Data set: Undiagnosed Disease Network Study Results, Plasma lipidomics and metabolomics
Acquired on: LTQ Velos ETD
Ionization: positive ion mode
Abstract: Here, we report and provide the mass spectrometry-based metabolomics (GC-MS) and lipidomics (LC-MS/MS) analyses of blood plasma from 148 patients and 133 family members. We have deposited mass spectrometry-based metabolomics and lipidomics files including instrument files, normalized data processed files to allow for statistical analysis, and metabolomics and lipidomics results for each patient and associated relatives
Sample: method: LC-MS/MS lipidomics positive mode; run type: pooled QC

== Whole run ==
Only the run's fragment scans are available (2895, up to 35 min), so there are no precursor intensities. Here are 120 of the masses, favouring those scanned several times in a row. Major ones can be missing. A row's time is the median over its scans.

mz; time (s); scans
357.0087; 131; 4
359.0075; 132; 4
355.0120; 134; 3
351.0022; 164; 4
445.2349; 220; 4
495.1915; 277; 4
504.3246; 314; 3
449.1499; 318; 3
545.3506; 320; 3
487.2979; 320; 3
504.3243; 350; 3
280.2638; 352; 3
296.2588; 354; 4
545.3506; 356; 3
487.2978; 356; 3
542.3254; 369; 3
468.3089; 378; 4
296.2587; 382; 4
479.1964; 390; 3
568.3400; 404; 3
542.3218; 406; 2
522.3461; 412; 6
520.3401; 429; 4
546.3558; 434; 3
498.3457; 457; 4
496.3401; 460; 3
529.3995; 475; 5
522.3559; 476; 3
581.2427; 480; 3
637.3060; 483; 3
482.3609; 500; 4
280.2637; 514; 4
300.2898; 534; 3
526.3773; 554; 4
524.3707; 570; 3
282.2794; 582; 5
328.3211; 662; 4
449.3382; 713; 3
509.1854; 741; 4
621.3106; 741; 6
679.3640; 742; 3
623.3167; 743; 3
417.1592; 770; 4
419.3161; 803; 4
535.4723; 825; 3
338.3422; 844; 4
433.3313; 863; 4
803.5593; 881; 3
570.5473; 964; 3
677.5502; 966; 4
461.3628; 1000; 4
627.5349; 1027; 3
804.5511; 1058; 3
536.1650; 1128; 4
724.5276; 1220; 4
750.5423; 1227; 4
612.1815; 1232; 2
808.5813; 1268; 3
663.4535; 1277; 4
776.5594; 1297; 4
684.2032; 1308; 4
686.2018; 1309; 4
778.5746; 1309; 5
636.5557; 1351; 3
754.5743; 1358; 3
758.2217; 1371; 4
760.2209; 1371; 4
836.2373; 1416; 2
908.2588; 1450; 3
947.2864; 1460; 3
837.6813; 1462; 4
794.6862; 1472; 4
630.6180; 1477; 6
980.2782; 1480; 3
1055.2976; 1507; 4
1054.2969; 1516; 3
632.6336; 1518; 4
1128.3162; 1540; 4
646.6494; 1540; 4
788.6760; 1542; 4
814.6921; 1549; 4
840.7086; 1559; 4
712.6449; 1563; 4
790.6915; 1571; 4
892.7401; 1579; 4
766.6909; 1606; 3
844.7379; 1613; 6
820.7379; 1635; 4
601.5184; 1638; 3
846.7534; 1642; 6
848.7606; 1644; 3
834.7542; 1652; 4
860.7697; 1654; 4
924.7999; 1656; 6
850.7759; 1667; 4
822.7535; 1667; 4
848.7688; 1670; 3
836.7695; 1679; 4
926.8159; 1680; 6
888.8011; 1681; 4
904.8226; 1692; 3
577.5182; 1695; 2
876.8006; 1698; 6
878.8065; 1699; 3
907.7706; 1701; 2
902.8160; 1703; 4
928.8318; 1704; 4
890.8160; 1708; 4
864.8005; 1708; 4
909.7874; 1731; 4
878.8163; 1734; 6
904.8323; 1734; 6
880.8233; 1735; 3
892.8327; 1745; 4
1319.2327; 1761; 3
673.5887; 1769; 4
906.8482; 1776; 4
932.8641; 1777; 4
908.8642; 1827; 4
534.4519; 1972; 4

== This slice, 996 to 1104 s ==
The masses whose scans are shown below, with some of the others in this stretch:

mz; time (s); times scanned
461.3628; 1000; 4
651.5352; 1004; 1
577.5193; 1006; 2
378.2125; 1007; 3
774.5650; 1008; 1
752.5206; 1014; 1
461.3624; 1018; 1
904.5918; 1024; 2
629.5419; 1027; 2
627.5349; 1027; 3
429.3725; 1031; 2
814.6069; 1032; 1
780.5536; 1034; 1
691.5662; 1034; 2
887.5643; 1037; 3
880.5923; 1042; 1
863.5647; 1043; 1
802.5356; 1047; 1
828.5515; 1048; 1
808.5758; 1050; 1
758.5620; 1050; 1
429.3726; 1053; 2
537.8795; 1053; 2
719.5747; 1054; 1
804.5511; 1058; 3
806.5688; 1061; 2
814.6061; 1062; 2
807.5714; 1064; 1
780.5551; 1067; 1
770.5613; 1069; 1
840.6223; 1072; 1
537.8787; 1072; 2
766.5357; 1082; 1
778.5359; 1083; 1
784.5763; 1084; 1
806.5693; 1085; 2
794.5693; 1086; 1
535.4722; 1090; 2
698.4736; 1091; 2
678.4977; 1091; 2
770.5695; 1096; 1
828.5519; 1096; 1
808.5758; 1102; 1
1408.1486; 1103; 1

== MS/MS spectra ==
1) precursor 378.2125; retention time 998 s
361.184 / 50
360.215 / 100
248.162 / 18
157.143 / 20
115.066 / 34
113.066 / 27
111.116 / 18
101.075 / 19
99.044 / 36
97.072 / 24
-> Fragments with one fitting formula: 111.116 C8H15+, 99.044 C5H7O2+.

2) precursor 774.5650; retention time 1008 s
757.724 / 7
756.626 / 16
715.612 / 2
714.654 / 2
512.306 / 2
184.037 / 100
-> Best ion formula, uncertain: C42H81NO9P+. (p = 0.71). Likely class: Glycerophospholipids.
Annotated peaks: 184.037 C4H11NO5P+

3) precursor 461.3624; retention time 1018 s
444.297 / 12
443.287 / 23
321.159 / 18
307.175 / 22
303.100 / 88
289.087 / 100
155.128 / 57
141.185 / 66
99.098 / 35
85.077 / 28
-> Best ion formula, uncertain: C29H49O4+. A better scan would help confirm this. Some main peaks are unassigned, so the spectrum may be mixed.

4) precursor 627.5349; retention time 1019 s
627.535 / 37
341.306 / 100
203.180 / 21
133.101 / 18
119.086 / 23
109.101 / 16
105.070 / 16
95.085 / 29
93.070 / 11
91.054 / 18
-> Best ion formula, uncertain: C41H71O4+.
Annotated peaks: 91.054 C7H7+ | 93.070 C7H9+ | 95.085 C7H11+ | 105.070 C8H9+ | 109.101 C8H13+ | 119.086 C9H11+ | 133.101 C10H13+ | 203.180 C15H23+ | 341.306 C21H41O3+ | 627.535 precursor

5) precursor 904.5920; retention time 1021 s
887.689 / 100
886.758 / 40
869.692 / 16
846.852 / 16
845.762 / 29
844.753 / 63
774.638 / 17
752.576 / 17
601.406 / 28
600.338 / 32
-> Best ion formula, uncertain: C47H87NO13P+. Some main peaks are unassigned, so the spectrum may be mixed.

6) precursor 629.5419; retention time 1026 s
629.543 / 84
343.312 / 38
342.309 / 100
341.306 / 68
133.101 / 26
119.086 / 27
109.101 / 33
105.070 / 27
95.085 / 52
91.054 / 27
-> Best ion formula, uncertain: C41H71O4+. (p = 0.87) Likely class: Glycerolipids. What was isolated is the M+2 isotope of that ion.

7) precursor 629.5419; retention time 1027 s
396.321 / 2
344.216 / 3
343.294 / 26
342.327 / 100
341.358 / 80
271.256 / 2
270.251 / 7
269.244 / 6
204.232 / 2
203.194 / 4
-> Best ion formula, uncertain: C41H71O4+. What was isolated is the M+2 isotope of that ion.

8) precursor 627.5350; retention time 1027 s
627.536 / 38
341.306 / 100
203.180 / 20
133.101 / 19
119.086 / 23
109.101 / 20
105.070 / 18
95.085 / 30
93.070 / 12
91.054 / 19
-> Best ion formula, uncertain: C41H71O4+.
Annotated peaks: 91.054 C7H7+ | 93.070 C7H9+ | 95.085 C7H11+ | 105.070 C8H9+ | 109.101 C8H13+ | 119.086 C9H11+ | 133.101 C10H13+ | 203.180 C15H23+ | 341.306 C21H41O3+ | 627.536 precursor

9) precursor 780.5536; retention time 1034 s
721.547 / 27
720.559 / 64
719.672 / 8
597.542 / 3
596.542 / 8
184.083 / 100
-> Best ion formula, uncertain: C44H79NO8P+. A better scan would help confirm this.

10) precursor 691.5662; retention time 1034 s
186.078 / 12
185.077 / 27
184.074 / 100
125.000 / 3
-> Likely inorganic or metal-containing ion. A better scan would help confirm this. (p = 0.78)

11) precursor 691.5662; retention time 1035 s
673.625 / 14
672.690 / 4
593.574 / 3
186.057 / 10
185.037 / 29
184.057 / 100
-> Likely inorganic or metal-containing ion. A better scan would help confirm this. (p = 0.78)

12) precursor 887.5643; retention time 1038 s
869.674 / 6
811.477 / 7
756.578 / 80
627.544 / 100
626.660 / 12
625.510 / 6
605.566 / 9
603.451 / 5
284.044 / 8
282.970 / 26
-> Best ion formula, uncertain: C47H84O13P+.

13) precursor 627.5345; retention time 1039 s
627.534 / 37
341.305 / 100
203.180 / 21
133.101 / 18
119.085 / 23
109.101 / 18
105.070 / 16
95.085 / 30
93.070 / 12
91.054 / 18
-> Best ion formula, uncertain: C41H71O4+.
Annotated peaks: 91.054 C7H7+ | 93.070 C7H9+ | 95.085 C7H11+ | 105.070 C8H9+ | 109.101 C8H13+ | 119.085 C9H11+ | 133.101 C10H13+ | 203.180 C15H23+ | 341.305 C21H41O3+ | 627.534 precursor

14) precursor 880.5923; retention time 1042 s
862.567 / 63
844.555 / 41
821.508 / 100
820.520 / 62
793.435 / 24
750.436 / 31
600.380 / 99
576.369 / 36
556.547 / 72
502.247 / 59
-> Best ion formula, uncertain: C45H87NO13P+. A better scan would help confirm this.

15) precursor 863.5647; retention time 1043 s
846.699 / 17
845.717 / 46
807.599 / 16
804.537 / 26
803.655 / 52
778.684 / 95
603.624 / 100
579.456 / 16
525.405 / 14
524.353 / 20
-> Best ion formula, uncertain: C45H84O13P+. A better scan would help confirm this. Some main peaks are unassigned, so the spectrum may be mixed.

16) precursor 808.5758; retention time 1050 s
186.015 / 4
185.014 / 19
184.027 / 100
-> Best ion formula, uncertain: C46H81NO8P+. What was isolated is the M+2 isotope of that ion.

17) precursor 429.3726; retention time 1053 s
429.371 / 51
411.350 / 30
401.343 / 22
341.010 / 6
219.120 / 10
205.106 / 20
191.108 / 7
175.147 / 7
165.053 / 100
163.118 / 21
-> Composition C29H49O2+; not identified further. A better scan would help confirm this. Some main peaks are unassigned, so the spectrum may be mixed.

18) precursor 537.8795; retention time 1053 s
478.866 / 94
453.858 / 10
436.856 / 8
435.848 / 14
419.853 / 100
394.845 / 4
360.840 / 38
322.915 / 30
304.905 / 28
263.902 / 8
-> Likely inorganic or metal-containing ion. (p = 0.80)

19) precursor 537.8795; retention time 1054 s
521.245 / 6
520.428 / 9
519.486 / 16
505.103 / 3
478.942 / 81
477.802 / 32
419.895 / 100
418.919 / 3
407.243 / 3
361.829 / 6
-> Likely inorganic or metal-containing ion. A better scan would help confirm this. (p = 0.78)

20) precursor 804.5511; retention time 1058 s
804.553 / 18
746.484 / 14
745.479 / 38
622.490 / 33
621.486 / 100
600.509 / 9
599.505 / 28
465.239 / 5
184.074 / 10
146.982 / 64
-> C44H80NNaO8P+; most likely C44H80NO8P as [M+Na]+. No structure assigned. (p = 0.81). Likely class: Glycerophospholipids.
Annotated peaks: 146.982 C2H5NaO4P+ | 599.505 C39H67O4+ | 745.479 C41H71NaO8P+ | 804.553 precursor

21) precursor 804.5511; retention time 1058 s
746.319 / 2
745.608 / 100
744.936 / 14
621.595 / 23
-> Composition C44H80NNaO8P+; not identified further. A better scan would help confirm this. Some main peaks are unassigned, so the spectrum may be mixed.

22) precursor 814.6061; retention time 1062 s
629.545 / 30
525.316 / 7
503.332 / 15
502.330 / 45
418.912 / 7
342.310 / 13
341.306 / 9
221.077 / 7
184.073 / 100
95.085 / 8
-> Fragments with one fitting formula: 95.085 C7H11+.

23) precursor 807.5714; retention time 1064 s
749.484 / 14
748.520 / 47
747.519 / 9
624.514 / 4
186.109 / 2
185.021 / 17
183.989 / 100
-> Best ion formula, uncertain: C46H81NO8P+. What was isolated is the M+1 isotope of that ion.

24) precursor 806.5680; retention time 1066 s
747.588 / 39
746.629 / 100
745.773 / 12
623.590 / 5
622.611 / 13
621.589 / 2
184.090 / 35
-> Best ion formula, uncertain: C46H81NO8P+. A better scan would help confirm this. Some main peaks are unassigned, so the spectrum may be mixed.

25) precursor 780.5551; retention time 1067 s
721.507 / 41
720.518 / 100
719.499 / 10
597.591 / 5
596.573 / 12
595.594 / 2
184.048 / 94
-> Best ion formula, uncertain: C44H79NO8P+.

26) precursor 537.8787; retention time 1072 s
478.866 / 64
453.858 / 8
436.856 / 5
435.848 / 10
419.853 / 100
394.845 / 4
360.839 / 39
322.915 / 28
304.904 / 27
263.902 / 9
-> Likely inorganic or metal-containing ion. (p = 0.80)

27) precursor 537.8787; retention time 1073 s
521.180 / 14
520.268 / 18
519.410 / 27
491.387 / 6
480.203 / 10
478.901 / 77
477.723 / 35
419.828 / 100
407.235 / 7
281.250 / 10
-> Likely inorganic or metal-containing ion. A better scan would help confirm this. (p = 0.78)

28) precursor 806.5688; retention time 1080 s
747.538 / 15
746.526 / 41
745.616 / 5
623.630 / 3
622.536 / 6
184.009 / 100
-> Best ion formula, uncertain: C46H81NO8P+. A better scan would help confirm this.

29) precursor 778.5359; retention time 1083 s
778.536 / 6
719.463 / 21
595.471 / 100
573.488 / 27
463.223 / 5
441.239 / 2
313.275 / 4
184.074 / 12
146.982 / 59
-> Best ion formula, uncertain: C42H78NNaO8P+. (p = 0.51). Likely class: Glycerophospholipids.
Annotated peaks: 146.982 C2H5NaO4P+ | 463.223 C23H37NaO6P+ | 719.463 C39H69NaO8P+ | 778.536 precursor

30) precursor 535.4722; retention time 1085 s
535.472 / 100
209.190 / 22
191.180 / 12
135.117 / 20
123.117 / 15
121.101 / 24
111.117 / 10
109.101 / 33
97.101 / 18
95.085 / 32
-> Best ion formula, uncertain: C34H63O4+.
Annotated peaks: 95.085 C7H11+ | 97.101 C7H13+ | 109.101 C8H13+ | 111.117 C8H15+ | 121.101 C9H13+ | 123.117 C9H15+ | 135.117 C10H15+ | 191.180 C14H23+ | 209.190 C14H25O+ | 535.472 precursor

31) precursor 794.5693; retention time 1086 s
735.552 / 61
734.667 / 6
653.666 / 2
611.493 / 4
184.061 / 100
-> Best ion formula, uncertain: C45H81NO8P+.
Annotated peaks: 184.061 C8H10NO4+

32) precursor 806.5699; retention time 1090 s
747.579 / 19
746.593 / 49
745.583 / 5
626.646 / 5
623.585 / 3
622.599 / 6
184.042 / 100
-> Best ion formula, uncertain: C46H81NO8P+. A better scan would help confirm this. Some main peaks are unassigned, so the spectrum may be mixed.

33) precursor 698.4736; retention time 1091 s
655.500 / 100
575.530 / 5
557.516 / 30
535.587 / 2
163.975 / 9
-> Composition C36H70NNaO8P+; not identified further. A better scan would help confirm this.

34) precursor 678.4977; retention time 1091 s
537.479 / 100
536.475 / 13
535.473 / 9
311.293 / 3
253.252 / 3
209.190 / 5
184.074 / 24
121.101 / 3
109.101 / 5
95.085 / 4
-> Best ion formula, uncertain: C36H71NO8P+. What was isolated is the M+2 isotope of that ion. (p = 0.69)

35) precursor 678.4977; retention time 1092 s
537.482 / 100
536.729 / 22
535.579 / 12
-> Best ion formula, uncertain: C36H71NO8P+. What was isolated is the M+2 isotope of that ion. (p = 0.64)

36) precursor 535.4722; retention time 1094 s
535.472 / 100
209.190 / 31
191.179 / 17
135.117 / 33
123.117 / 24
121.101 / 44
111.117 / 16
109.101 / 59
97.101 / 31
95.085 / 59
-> Best ion formula, uncertain: C34H63O4+.
Annotated peaks: 95.085 C7H11+ | 97.101 C7H13+ | 109.101 C8H13+ | 111.117 C8H15+ | 121.101 C9H13+ | 123.117 C9H15+ | 135.117 C10H15+ | 191.179 C14H23+ | 209.190 C14H25O+ | 535.472 precursor

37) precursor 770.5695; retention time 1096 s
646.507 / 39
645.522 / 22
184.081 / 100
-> Best ion formula, uncertain: C43H81NO8P+.

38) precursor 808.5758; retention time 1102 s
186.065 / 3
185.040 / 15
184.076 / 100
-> A weak lead: PC 38:6, C46H80NO8P, [M+H]+. What was isolated is the M+2 isotope of that ion. (p = 0.65)

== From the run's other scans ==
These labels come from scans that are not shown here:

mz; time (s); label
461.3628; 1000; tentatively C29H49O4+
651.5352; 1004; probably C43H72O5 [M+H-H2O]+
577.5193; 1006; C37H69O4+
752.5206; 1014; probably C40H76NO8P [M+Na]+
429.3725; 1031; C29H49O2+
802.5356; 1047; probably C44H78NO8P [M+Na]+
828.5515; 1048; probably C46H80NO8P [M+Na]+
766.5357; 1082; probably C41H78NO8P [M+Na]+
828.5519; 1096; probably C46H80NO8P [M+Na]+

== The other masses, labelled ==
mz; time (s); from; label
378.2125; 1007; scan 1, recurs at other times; unknown (perhaps background, or a peak's tail)
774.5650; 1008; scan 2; tentatively C42H81NO9P+
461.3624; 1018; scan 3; tentatively C29H49O4+ (the spectrum may be mixed)
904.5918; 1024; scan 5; tentatively C47H87NO13P+ (the spectrum may be mixed)
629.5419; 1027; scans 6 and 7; perhaps an isotope peak of C41H71O4+
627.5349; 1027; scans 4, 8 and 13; tentatively C41H71O4+
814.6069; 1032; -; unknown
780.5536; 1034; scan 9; tentatively C44H79NO8P+
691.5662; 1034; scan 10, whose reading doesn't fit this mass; unknown
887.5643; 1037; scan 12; tentatively C47H84O13P+
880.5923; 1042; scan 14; tentatively C45H87NO13P+
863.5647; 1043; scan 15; tentatively C45H84O13P+ (the spectrum may be mixed)
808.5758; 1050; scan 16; perhaps an isotope peak of C46H81NO8P+
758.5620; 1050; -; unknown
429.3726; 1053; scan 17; probably C29H49O2+ (the spectrum may be mixed)
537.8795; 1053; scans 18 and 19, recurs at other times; probably an inorganic or metal-containing ion (perhaps background, or a peak's tail)
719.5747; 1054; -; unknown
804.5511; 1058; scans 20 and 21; probably C44H80NO8P [M+Na]+
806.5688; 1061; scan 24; tentatively C46H81NO8P+ (the spectrum may be mixed)
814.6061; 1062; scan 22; unknown
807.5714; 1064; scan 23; perhaps an isotope peak of C46H81NO8P+
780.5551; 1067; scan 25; tentatively C44H79NO8P+
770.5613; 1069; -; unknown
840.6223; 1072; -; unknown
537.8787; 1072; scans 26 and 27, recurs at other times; probably an inorganic or metal-containing ion (perhaps background, or a peak's tail)
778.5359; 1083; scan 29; tentatively C42H78NNaO8P+
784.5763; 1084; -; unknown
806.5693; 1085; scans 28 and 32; tentatively C46H81NO8P+
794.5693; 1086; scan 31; tentatively C45H81NO8P+
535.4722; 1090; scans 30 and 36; tentatively C34H63O4+
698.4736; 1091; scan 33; probably C36H70NNaO8P+
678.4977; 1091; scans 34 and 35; perhaps an isotope peak of C36H71NO8P+
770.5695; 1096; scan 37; tentatively C43H81NO8P+
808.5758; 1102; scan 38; perhaps an isotope peak of C46H81NO8P+
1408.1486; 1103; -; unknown